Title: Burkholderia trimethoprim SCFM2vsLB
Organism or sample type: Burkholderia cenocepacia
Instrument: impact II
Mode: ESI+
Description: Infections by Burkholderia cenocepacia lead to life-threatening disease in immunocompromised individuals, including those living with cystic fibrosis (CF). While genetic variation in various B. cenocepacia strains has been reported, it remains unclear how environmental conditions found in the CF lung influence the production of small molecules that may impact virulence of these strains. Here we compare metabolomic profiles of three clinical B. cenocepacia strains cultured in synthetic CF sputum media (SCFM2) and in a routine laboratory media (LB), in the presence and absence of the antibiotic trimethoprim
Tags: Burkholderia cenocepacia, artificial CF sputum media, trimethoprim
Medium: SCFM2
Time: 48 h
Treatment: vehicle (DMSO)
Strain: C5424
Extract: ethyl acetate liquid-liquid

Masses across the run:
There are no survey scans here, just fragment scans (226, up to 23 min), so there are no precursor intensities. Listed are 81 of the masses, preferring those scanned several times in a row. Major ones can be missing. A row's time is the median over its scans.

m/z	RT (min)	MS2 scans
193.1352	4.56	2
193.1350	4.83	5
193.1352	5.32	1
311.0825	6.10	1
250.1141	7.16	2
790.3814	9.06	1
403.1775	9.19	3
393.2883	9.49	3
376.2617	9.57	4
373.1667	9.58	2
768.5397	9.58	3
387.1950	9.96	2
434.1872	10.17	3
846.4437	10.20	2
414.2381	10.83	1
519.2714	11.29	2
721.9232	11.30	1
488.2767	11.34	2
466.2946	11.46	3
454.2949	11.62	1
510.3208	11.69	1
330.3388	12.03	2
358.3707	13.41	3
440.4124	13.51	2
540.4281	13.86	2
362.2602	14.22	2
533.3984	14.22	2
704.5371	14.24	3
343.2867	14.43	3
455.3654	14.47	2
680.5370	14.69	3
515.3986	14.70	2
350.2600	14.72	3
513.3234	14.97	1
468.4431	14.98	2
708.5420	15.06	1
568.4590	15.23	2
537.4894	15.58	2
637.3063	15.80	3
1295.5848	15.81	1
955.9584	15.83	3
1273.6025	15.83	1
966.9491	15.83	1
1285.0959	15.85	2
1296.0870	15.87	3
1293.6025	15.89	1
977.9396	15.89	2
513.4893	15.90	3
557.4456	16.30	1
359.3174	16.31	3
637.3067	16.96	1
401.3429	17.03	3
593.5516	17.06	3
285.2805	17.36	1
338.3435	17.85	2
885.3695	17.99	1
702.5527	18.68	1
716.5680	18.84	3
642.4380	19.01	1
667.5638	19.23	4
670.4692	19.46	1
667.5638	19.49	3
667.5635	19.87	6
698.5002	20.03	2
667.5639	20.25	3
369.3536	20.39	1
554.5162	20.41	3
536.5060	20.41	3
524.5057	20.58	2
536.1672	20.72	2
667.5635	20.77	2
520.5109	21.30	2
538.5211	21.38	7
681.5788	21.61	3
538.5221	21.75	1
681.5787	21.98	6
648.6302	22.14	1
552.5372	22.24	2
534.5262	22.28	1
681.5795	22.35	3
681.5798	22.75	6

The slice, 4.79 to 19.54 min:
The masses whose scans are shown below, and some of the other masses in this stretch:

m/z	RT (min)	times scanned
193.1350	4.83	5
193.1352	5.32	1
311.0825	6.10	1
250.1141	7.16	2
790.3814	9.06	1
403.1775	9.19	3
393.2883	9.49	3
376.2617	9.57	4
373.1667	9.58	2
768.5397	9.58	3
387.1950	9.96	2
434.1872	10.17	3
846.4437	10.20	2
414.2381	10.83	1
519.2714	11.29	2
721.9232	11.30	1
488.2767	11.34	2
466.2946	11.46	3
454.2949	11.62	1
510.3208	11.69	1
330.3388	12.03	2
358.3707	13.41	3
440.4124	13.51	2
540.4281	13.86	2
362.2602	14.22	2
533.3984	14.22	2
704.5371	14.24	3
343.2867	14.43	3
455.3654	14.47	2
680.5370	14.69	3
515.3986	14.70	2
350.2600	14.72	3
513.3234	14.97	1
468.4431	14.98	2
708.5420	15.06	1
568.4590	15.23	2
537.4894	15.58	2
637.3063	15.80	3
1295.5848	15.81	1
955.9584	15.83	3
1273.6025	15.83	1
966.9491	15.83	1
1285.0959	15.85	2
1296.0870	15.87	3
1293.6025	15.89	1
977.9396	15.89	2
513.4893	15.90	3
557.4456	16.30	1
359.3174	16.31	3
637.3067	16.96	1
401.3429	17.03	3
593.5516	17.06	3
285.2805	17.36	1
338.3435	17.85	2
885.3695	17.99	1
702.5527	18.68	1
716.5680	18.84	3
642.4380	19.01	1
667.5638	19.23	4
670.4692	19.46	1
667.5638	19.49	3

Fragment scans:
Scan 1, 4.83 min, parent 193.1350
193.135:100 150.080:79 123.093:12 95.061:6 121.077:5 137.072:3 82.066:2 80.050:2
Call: Likely formula C11H16N2O ([M+H]+, ion C11H17N2O+). Estimated probability 0.74.
Annotated peaks: 95.061 = C5H7N2+ (loss of C6H10O); 121.077 = C7H9N2+ (loss of C4H8O); 123.093 = C7H11N2+ (loss of C4H6O); 193.135 = C11H17N2O+ (precursor)
Ranked candidates for C11H16N2O [M+H]+: 22% Le-pyrrolopyrazine B, CC(C)Cc1ncc2n(c1=O)CCC2; 8% Le-pyrrolopyrazine C, CCC(C)c1ncc2n(c1=O)CCC2; 70% not listed

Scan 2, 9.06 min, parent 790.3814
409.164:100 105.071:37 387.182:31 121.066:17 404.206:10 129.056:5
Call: Likely formula C22H26O6 ([2M+NH4]+, ion C44H56NO12+). This ion alone may not settle the call. Estimated probability 0.72.
Annotated peaks: 105.071 = C8H9+; 121.066 = C8H9O+; 129.056 = C6H9O3+; 387.182 = C22H27O6+

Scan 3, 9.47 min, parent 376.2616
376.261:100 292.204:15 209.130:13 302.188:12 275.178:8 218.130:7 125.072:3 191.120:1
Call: Tentatively CC(C)(C)C(=O)Nc1cc(NC(=O)C(C)(C)C)cc(NC(=O)C(C)(C)C)c1 (C21H33N3O3, [M+H]+). Estimated probability 0.69. Likely class: Benzene and substituted derivatives.
Annotated peaks: 125.072 = C6H9N2O+; 191.120 = C11H15N2O+; 209.130 = C11H17N2O2+; 218.130 = C12H16N3O+; 275.178 = C16H23N2O2+; 292.204 = C16H26N3O2+ (loss of C5H8O); 302.188 = C17H24N3O2+ (loss of C4H10O); 376.261 = C21H34N3O3+ (precursor)
Ranked candidates for C21H33N3O3 [M+H]+: 69% CC(C)(C)C(=O)Nc1cc(NC(=O)C(C)(C)C)cc(NC(=O)C(C)(C)C)c1; 31% not listed

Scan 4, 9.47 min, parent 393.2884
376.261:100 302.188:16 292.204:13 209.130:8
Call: Appears at about the same time as scan 3, and the two masses fit one molecule, C21H33N3O3, as [M+H]+ there and [M+NH4]+ here. Tentatively CC(C)(C)C(=O)Nc1cc(NC(=O)C(C)(C)C)cc(NC(=O)C(C)(C)C)c1 (C21H33N3O3, [M+NH4]+). Estimated probability 0.65. Likely class: Benzene and substituted derivatives.
Annotated peaks: 209.130 = C11H17N2O2+; 292.204 = C16H26N3O2+; 376.261 = C21H34N3O3+ (loss of NH3)
Ranked candidates for C21H33N3O3 [M+NH4]+: 65% CC(C)(C)C(=O)Nc1cc(NC(=O)C(C)(C)C)cc(NC(=O)C(C)(C)C)c1; 5% N-[3,5-bis(2-methylbutanoylamino)phenyl]-2-methylbutanamide, CCC(C)C(=O)Nc1cc(NC(=O)C(C)CC)cc(NC(=O)C(C)CC)c1; 30% not listed

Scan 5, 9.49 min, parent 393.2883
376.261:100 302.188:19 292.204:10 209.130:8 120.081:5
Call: Appears at about the same time as scan 3, and the two masses fit one molecule, C21H33N3O3, as [M+H]+ there and [M+NH4]+ here. Tentatively CC(C)(C)C(=O)Nc1cc(NC(=O)C(C)(C)C)cc(NC(=O)C(C)(C)C)c1 (C21H33N3O3, [M+NH4]+). Estimated probability 0.64. Likely class: Benzene and substituted derivatives.
Annotated peaks: 120.081 = C8H10N+; 209.130 = C11H17N2O2+; 292.204 = C16H26N3O2+; 376.261 = C21H34N3O3+ (loss of NH3)
Ranked candidates for C21H33N3O3 [M+NH4]+: 64% CC(C)(C)C(=O)Nc1cc(NC(=O)C(C)(C)C)cc(NC(=O)C(C)(C)C)c1; 5% N-[3,5-bis(2-methylbutanoylamino)phenyl]-2-methylbutanamide, CCC(C)C(=O)Nc1cc(NC(=O)C(C)CC)cc(NC(=O)C(C)CC)c1; 31% not listed

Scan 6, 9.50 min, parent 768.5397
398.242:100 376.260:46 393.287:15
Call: Elutes with scan 3, and the two masses fit one molecule, C21H33N3O3, as [M+H]+ there and [2M+NH4]+ here. So this ion is probably C42H70N7O6+.

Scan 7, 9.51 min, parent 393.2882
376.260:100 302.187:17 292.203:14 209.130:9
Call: Elutes with scan 3, and together they fit one molecule, C21H33N3O3, as [M+H]+ there and [M+NH4]+ here. Tentatively CC(C)(C)C(=O)Nc1cc(NC(=O)C(C)(C)C)cc(NC(=O)C(C)(C)C)c1 (C21H33N3O3, [M+NH4]+). Estimated probability 0.65. Likely class: Benzene and substituted derivatives.
Annotated peaks: 209.130 = C11H17N2O2+; 292.203 = C16H26N3O2+; 376.260 = C21H34N3O3+ (loss of NH3)
Ranked candidates for C21H33N3O3 [M+NH4]+: 65% CC(C)(C)C(=O)Nc1cc(NC(=O)C(C)(C)C)cc(NC(=O)C(C)(C)C)c1; 5% N-[3,5-bis(2-methylbutanoylamino)phenyl]-2-methylbutanamide, CCC(C)C(=O)Nc1cc(NC(=O)C(C)CC)cc(NC(=O)C(C)CC)c1; 30% not listed

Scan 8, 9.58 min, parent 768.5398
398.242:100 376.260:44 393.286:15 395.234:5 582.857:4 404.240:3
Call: Comes out with scan 3, and the two masses fit one molecule, C21H33N3O3, as [M+H]+ there and [2M+NH4]+ here. So this ion is probably C42H70N7O6+.

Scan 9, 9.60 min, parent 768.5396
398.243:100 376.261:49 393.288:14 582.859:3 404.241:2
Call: Appears at about the same time as scan 3, and together they fit one molecule, C21H33N3O3, as [M+H]+ there and [2M+NH4]+ here. That would make the ion C42H70N7O6+.

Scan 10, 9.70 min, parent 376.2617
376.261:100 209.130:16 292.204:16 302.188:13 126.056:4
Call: Likely formula C21H33N3O3 ([M+H]+, ion C21H34N3O3+). Estimated probability 0.85.
Annotated peaks: 126.056 = C6H8NO2+; 209.130 = C11H17N2O2+; 292.204 = C16H26N3O2+ (loss of C5H8O); 302.188 = C17H24N3O2+ (loss of C4H10O); 376.261 = C21H34N3O3+ (precursor)
Ranked candidates for C21H33N3O3 [M+H]+: 45% CC(C)(C)C(=O)Nc1cc(NC(=O)C(C)(C)C)cc(NC(=O)C(C)(C)C)c1; 7% N-[3,5-bis(2-methylbutanoylamino)phenyl]-2-methylbutanamide, CCC(C)C(=O)Nc1cc(NC(=O)C(C)CC)cc(NC(=O)C(C)CC)c1; 4% CC(C)(C)C(=O)Nc1ccc(NC(=O)C(C)(C)C)c(NC(=O)C(C)(C)C)c1; 4% N-[3,5-bis(3-methylbutanoylamino)phenyl]-3-methylbutanamide, CC(C)CC(=O)Nc1cc(NC(=O)CC(C)C)cc(NC(=O)CC(C)C)c1; 40% not listed

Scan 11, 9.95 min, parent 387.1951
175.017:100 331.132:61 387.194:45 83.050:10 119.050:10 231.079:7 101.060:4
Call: Tentative composition C21H27N2O5+. Estimated probability 0.75.
Annotated peaks: 83.050 = C5H7O+; 119.050 = C8H7O+; 231.079 = C12H11N2O3+; 331.132 = C17H19N2O5+ (loss of C4H8); 387.194 = C21H27N2O5+ (precursor)

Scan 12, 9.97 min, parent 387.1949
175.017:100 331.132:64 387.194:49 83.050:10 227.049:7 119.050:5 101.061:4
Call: Tentative composition C21H27N2O5+. Estimated probability 0.75.
Annotated peaks: 83.050 = C5H7O+; 101.061 = C5H9O2+; 119.050 = C8H7O+; 331.132 = C17H19N2O5+ (loss of C4H8); 387.194 = C21H27N2O5+ (precursor)

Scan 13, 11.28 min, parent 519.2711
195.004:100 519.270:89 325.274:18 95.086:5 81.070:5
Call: Tentatively the lipid LPG 17:1 (C23H45O9P, [M+Na]+). Estimated probability 0.52.
Annotated peaks: 81.070 = C6H9+; 95.086 = C7H11+; 519.270 = C23H45NaO9P+ (precursor)

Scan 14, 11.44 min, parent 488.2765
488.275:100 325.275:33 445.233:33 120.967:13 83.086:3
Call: Probably LPE 17:1, C22H44NO7P, as [M+Na]+. Estimated probability 0.82.
Annotated peaks: 83.086 = C6H11+; 445.233 = C20H39NaO7P+ (loss of C2H5N); 488.275 = C22H44NNaO7P+ (precursor)

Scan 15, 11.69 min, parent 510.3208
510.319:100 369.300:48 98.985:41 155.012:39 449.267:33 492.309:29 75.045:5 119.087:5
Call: Likely formula C24H48NO8P ([M+H]+, ion C24H49NO8P+). Estimated probability 0.78. Likely class: Glycerophospholipids.
Annotated peaks: 75.045 = C3H7O2+; 98.985 = H4O4P+; 119.087 = C9H11+; 369.300 = C22H41O4+; 449.267 = C22H42O7P+ (loss of C2H7NO); 492.309 = C24H47NO7P+ (loss of H2O); 510.319 = C24H49NO8P+ (precursor)

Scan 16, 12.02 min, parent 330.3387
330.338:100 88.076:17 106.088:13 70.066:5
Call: Ion formula C20H44NO2+; adduct and structure open. Estimated probability 0.92.
Annotated peaks: 70.066 = C4H8N+; 88.076 = C4H10NO+; 106.088 = C4H12NO2+; 330.338 = C20H44NO2+ (precursor)

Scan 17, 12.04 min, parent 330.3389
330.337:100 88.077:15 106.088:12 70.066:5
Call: Ion formula C20H44NO2+; adduct and structure open. Estimated probability 0.92.
Annotated peaks: 70.066 = C4H8N+; 88.077 = C4H10NO+; 106.088 = C4H12NO2+; 330.337 = C20H44NO2+ (precursor)

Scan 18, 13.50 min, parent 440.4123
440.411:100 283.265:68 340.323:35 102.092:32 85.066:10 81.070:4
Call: Likely formula C27H53NO3 ([M+H]+, ion C27H54NO3+). This scan alone may not settle the call. Estimated probability 0.91.
Annotated peaks: 81.070 = C6H9+; 85.066 = C5H9O+; 102.092 = C5H12NO+; 283.265 = C18H35O2+; 340.323 = C21H42NO2+; 440.411 = C27H54NO3+ (precursor)
Ranked candidates for C27H53NO3 [M+H]+: 18% CCCCCCCCCCCCCCCC(=O)OCCN1C(C)(C)CC(O)CC1(C)C (in silico); 82% not listed

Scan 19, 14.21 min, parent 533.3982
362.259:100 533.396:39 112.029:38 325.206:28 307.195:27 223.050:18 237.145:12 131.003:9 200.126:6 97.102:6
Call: Candidate ion formulas, none certain: C28H57N2O5S+ 0.14. Small ions: 97.102 C7H13+.

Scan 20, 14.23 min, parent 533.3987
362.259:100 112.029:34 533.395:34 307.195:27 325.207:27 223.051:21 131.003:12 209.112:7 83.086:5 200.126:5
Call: Candidate ion formulas, none certain: C28H57N2O5S+ 0.13. Small ions: 83.086 C6H11+.

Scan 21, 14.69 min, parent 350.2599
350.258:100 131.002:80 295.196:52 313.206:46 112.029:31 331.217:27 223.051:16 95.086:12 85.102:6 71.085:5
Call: Small ions: 85.102 C6H13+, 71.085 C5H11+.

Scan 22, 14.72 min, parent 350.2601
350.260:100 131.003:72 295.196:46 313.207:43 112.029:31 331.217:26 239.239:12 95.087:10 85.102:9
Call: Small ions: 95.087 C7H11+, 85.102 C6H13+.

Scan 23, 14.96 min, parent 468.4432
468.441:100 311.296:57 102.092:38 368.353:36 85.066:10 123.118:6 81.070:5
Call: Likely CCCCCCCCCCCCCCCCCC(=O)OCCN1C(C)(C)CC(O)CC1(C)C or a close isomer (C29H57NO3, [M+H]+). Estimated probability 0.71.
Annotated peaks: 81.070 = C6H9+; 85.066 = C5H9O+; 102.092 = C5H12NO+; 123.118 = C9H15+; 311.296 = C20H39O2+; 368.353 = C23H46NO2+; 468.441 = C29H58NO3+ (precursor)

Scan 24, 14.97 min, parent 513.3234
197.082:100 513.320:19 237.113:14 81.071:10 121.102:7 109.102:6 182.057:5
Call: Candidate ion formulas, none certain: C28H49O6S+ 0.14; C31H45O6+ 0.12. Small ions: 81.071 C6H9+.

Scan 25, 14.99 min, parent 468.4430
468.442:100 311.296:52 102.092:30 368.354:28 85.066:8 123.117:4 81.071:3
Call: Likely CCCCCCCCCCCCCCCCCC(=O)OCCN1C(C)(C)CC(O)CC1(C)C or a close isomer (C29H57NO3, [M+H]+). Estimated probability 0.71.
Annotated peaks: 81.071 = C6H9+; 85.066 = C5H9O+; 102.092 = C5H12NO+; 123.117 = C9H15+; 311.296 = C20H39O2+; 368.354 = C23H46NO2+; 468.442 = C29H58NO3+ (precursor)

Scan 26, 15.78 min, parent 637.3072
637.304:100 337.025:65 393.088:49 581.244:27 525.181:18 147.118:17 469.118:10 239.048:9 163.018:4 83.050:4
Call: Tentative composition C33H51O8P2+. Estimated probability 0.77.
Annotated peaks: 83.050 = C5H7O+; 147.118 = C11H15+; 393.088 = C15H23O8P2+; 469.118 = C21H27O8P2+; 525.181 = C25H35O8P2+; 581.244 = C29H43O8P2+ (loss of C4H8); 637.304 = C33H51O8P2+ (precursor)

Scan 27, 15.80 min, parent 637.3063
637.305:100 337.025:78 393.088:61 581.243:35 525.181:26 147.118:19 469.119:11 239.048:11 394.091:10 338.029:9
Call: Tentative composition C33H51O8P2+. Estimated probability 0.63. Likely class: Organic phosphoric acids and derivatives.
Annotated peaks: 147.118 = C11H15+; 393.088 = C15H23O8P2+; 469.119 = C21H27O8P2+; 525.181 = C25H35O8P2+; 581.243 = C29H43O8P2+ (loss of C4H8); 637.305 = C33H51O8P2+ (precursor)

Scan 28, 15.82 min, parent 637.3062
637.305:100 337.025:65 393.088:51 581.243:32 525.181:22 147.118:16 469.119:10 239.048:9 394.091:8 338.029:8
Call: Tentative composition C33H51O8P2+. Estimated probability 0.63. Likely class: Organic phosphoric acids and derivatives.
Annotated peaks: 147.118 = C11H15+; 393.088 = C15H23O8P2+; 469.119 = C21H27O8P2+; 525.181 = C25H35O8P2+; 581.243 = C29H43O8P2+ (loss of C4H8); 637.305 = C33H51O8P2+ (precursor)

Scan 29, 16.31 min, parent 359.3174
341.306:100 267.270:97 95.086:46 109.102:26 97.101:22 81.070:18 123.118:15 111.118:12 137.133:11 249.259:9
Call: Probably MG 18:0, C21H42O4, as [M+H]+. Estimated probability 0.73.
Annotated peaks: 81.070 = C6H9+; 95.086 = C7H11+; 97.101 = C7H13+; 109.102 = C8H13+; 111.118 = C8H15+; 123.118 = C9H15+; 137.133 = C10H17+; 249.259 = C18H33+; 267.270 = C18H35O+ (loss of C3H8O3); 341.306 = C21H41O3+ (loss of H2O)

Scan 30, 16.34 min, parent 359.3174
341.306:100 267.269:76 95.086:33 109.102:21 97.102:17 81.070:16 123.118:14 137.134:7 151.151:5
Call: Probably MG 18:0, C21H42O4, as [M+H]+. Estimated probability 0.73.
Annotated peaks: 81.070 = C6H9+; 95.086 = C7H11+; 97.102 = C7H13+; 109.102 = C8H13+; 123.118 = C9H15+; 137.134 = C10H17+; 151.151 = C11H19+; 267.269 = C18H35O+ (loss of C3H8O3); 341.306 = C21H41O3+ (loss of H2O)

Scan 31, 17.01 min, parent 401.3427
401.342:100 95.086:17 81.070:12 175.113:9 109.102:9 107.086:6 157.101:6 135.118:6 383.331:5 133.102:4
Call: Tentatively 7-Oxocholesterol, CC(C)CCCC(C)C1CCC2C3C(=O)C=C4CC(O)CCC4(C)C3CCC12C (C27H44O2, [M+H]+). Estimated probability 0.59. Likely class: Steroids and steroid derivatives.
Annotated peaks: 81.070 = C6H9+; 95.086 = C7H11+; 107.086 = C8H11+; 109.102 = C8H13+; 133.102 = C10H13+; 135.118 = C10H15+; 157.101 = C12H13+; 175.113 = C12H15O+; 383.331 = C27H43O+ (loss of H2O); 401.342 = C27H45O2+ (precursor)
Ranked candidates for C27H44O2 [M+H]+: 59% 7-Oxocholesterol, CC(C)CCCC(C)C1CCC2C3C(=O)C=C4CC(O)CCC4(C)C3CCC12C; 41% not listed

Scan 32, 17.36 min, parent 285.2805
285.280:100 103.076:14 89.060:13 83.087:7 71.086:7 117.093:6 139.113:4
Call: [M+H]+ of C18H36O2; a weak lead is stearic acid, CCCCCCCCCCCCCCCCCC(=O)O or something close to it. Estimated probability 0.64. Likely class: Fatty Acyls.
Annotated peaks: 71.086 = C5H11+; 83.087 = C6H11+; 103.076 = C5H11O2+; 117.093 = C6H13O2+; 139.113 = C9H15O+; 285.280 = C18H37O2+ (precursor)
Ranked candidates for C18H36O2 [M+H]+: 34% stearic acid, CCCCCCCCCCCCCCCCCC(=O)O; 10% ethyl hexadecanoate, CCCCCCCCCCCCCCCC(=O)OCC; 56% not listed

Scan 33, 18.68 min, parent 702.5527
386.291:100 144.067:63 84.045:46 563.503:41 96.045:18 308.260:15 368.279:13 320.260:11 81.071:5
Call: Candidate ion formulas, none certain: C39H76NO9+ 0.29.

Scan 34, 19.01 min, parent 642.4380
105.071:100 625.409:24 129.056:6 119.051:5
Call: Tentative composition C38H60NO7+. Estimated probability 0.63.
Annotated peaks: 105.071 = C8H9+; 119.051 = C8H7O+; 129.056 = C6H9O3+; 625.409 = C38H57O7+ (loss of NH3)
Ranked candidates for C38H56O7 [M+NH4]+: 16% CCCCCCCCCCCCCCCC(=O)OCC(O)C1OC(c2ccc(C)cc2)OC2COC(c3ccc(C)cc3)OC21 (in silico); 84% not listed

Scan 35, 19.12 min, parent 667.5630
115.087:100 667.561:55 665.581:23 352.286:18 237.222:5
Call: Tentative composition C39H75N2O6+. Estimated probability 0.67.
Annotated peaks: 115.087 = C5H11N2O+; 237.222 = C16H29O+; 352.286 = C21H38NO3+; 667.561 = C39H75N2O6+ (precursor)

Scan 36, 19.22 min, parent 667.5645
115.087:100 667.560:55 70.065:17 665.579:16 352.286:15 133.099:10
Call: Tentative composition C39H75N2O6+. Estimated probability 0.67. Likely class: Carboxylic acids and derivatives.
Annotated peaks: 70.065 = C4H8N+; 115.087 = C5H11N2O+; 133.099 = C5H13N2O2+; 352.286 = C21H38NO3+; 667.560 = C39H75N2O6+ (precursor)

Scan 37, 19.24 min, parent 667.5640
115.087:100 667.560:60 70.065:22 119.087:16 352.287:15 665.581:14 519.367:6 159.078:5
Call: Tentative composition C39H75N2O6+. Estimated probability 0.67. Likely class: Carboxylic acids and derivatives.
Annotated peaks: 70.065 = C4H8N+; 115.087 = C5H11N2O+; 119.087 = C9H11+; 159.078 = C6H11N2O3+; 352.287 = C21H38NO3+; 667.560 = C39H75N2O6+ (precursor)

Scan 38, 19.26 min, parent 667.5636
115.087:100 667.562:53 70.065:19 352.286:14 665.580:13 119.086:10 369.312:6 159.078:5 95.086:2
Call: Tentative composition C39H75N2O6+. Estimated probability 0.67. Likely class: Carboxylic acids and derivatives.
Annotated peaks: 70.065 = C4H8N+; 115.087 = C5H11N2O+; 119.086 = C9H11+; 159.078 = C6H11N2O3+; 352.286 = C21H38NO3+; 369.312 = C21H41N2O3+; 667.562 = C39H75N2O6+ (precursor)

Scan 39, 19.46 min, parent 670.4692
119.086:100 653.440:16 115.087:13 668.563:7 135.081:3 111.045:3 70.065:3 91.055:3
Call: Tentative composition C40H64NO7+. Estimated probability 0.77.
Annotated peaks: 119.086 = C9H11+; 653.440 = C40H61O7+ (loss of NH3)

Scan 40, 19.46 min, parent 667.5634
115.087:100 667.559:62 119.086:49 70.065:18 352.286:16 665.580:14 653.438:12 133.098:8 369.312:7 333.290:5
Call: Tentative composition C39H75N2O6+. Estimated probability 0.75. Likely class: Carboxylic acids and derivatives.
Annotated peaks: 70.065 = C4H8N+; 115.087 = C5H11N2O+; 119.086 = C9H11+; 133.098 = C5H13N2O2+; 333.290 = C21H37N2O+; 352.286 = C21H38NO3+; 369.312 = C21H41N2O3+; 667.559 = C39H75N2O6+ (precursor)

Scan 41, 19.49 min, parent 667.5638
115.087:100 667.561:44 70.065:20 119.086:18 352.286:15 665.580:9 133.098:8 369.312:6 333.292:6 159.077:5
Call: Likely formula C39H74N2O6 ([M+H]+, ion C39H75N2O6+). Estimated probability 0.82. Likely class: Carboxylic acids and derivatives. This scan alone may not settle the call.
Annotated peaks: 70.065 = C4H8N+; 115.087 = C5H11N2O+; 119.086 = C9H11+; 133.098 = C5H13N2O2+; 159.077 = C6H11N2O3+; 333.292 = C21H37N2O+; 352.286 = C21H38NO3+; 369.312 = C21H41N2O3+; 667.561 = C39H75N2O6+ (precursor)

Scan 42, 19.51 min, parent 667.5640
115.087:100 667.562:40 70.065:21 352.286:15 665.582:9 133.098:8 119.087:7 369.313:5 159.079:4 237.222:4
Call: Likely formula C39H74N2O6 ([M+H]+, ion C39H75N2O6+). Estimated probability 0.84. Likely class: Carboxylic acids and derivatives.
Annotated peaks: 70.065 = C4H8N+; 115.087 = C5H11N2O+; 119.087 = C9H11+; 133.098 = C5H13N2O2+; 159.079 = C6H11N2O3+; 352.286 = C21H38NO3+; 369.313 = C21H41N2O3+; 667.562 = C39H75N2O6+ (precursor)
Ranked candidates for C39H74N2O6 [M+H]+: 11% CCCCCCC=CCCCCCCCC(O)CC(=O)OC(CCCCCCCCCCCCC)CC(=O)NC(CCCN)C(=O)O (in silico); 89% not listed

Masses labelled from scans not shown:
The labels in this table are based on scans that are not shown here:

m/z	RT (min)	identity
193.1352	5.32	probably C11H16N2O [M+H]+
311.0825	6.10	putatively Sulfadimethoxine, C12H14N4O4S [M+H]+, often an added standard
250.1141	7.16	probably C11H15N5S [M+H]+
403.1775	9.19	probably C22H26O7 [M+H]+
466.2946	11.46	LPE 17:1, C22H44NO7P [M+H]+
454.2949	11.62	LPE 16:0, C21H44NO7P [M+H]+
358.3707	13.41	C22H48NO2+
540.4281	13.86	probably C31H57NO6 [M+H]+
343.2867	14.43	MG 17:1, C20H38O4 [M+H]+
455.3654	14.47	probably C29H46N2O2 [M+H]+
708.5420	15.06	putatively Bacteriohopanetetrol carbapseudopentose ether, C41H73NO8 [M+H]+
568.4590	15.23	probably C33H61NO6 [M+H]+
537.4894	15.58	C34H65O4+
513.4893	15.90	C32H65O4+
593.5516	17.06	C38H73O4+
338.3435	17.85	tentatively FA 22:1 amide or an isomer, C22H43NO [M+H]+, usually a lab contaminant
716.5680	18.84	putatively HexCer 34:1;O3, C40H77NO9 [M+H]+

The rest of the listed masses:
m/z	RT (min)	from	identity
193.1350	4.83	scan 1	probably C11H16N2O [M+H]+
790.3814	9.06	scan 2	probably C22H26O6 [2M+NH4]+
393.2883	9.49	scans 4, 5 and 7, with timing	probably [M+NH4]+ of the molecule that gives 376.2617 (C21H33N3O3), usually a lab contaminant
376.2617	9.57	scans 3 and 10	tentatively CC(C)(C)C(=O)Nc1cc(NC(=O)C(C)(C)C)cc(NC(=O)C(C)(C)C)c1, C21H33N3O3 [M+H]+, usually a lab contaminant
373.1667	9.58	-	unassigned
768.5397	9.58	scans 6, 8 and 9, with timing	probably [2M+NH4]+ of the molecule that gives 376.2617 (C21H33N3O3), usually a lab contaminant
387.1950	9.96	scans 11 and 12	tentatively C21H27N2O5+
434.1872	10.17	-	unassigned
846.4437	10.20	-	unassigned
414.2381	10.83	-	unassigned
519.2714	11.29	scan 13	tentatively LPG 17:1, C23H45O9P [M+Na]+
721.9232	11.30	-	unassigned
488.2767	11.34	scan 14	likely LPE 17:1, C22H44NO7P [M+Na]+, often an added standard
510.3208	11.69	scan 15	probably C24H48NO8P [M+H]+
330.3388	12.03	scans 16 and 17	C20H44NO2+
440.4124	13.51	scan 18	probably C27H53NO3 [M+H]+
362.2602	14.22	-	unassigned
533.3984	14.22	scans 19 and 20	unassigned
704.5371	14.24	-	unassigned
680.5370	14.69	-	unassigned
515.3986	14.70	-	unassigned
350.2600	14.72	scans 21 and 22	unassigned
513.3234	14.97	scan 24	unassigned
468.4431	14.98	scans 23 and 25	likely CCCCCCCCCCCCCCCCCC(=O)OCCN1C(C)(C)CC(O)CC1(C)C or an isomer, C29H57NO3 [M+H]+, usually a lab contaminant
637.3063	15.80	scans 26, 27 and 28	tentatively C33H51O8P2+
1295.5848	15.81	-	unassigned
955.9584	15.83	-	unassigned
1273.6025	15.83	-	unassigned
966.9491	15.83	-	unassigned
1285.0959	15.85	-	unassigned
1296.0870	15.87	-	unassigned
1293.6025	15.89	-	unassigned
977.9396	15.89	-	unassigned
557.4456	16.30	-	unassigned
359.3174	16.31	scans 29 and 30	likely MG 18:0, C21H42O4 [M+H]+
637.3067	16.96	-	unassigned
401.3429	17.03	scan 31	tentatively 7-Oxocholesterol, C27H44O2 [M+H]+
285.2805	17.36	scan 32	tentatively stearic acid or an isomer, C18H36O2 [M+H]+
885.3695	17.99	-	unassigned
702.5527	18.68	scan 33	unassigned
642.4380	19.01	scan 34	tentatively C38H60NO7+
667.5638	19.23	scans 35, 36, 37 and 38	tentatively C39H75N2O6+
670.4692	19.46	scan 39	tentatively C40H64NO7+
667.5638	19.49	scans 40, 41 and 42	probably C39H74N2O6 [M+H]+

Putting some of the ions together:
- At 9.57 min, 3 masses probably come from one molecule, tentatively CC(C)(C)C(=O)Nc1cc(NC(=O)C(C)(C)C)cc(NC(=O)C(C)(C)C)c1 (C21H33N3O3), usually a lab contaminant: 376.2617 [M+H]+, 393.2883 [M+NH4]+ and 768.5397 [2M+NH4]+.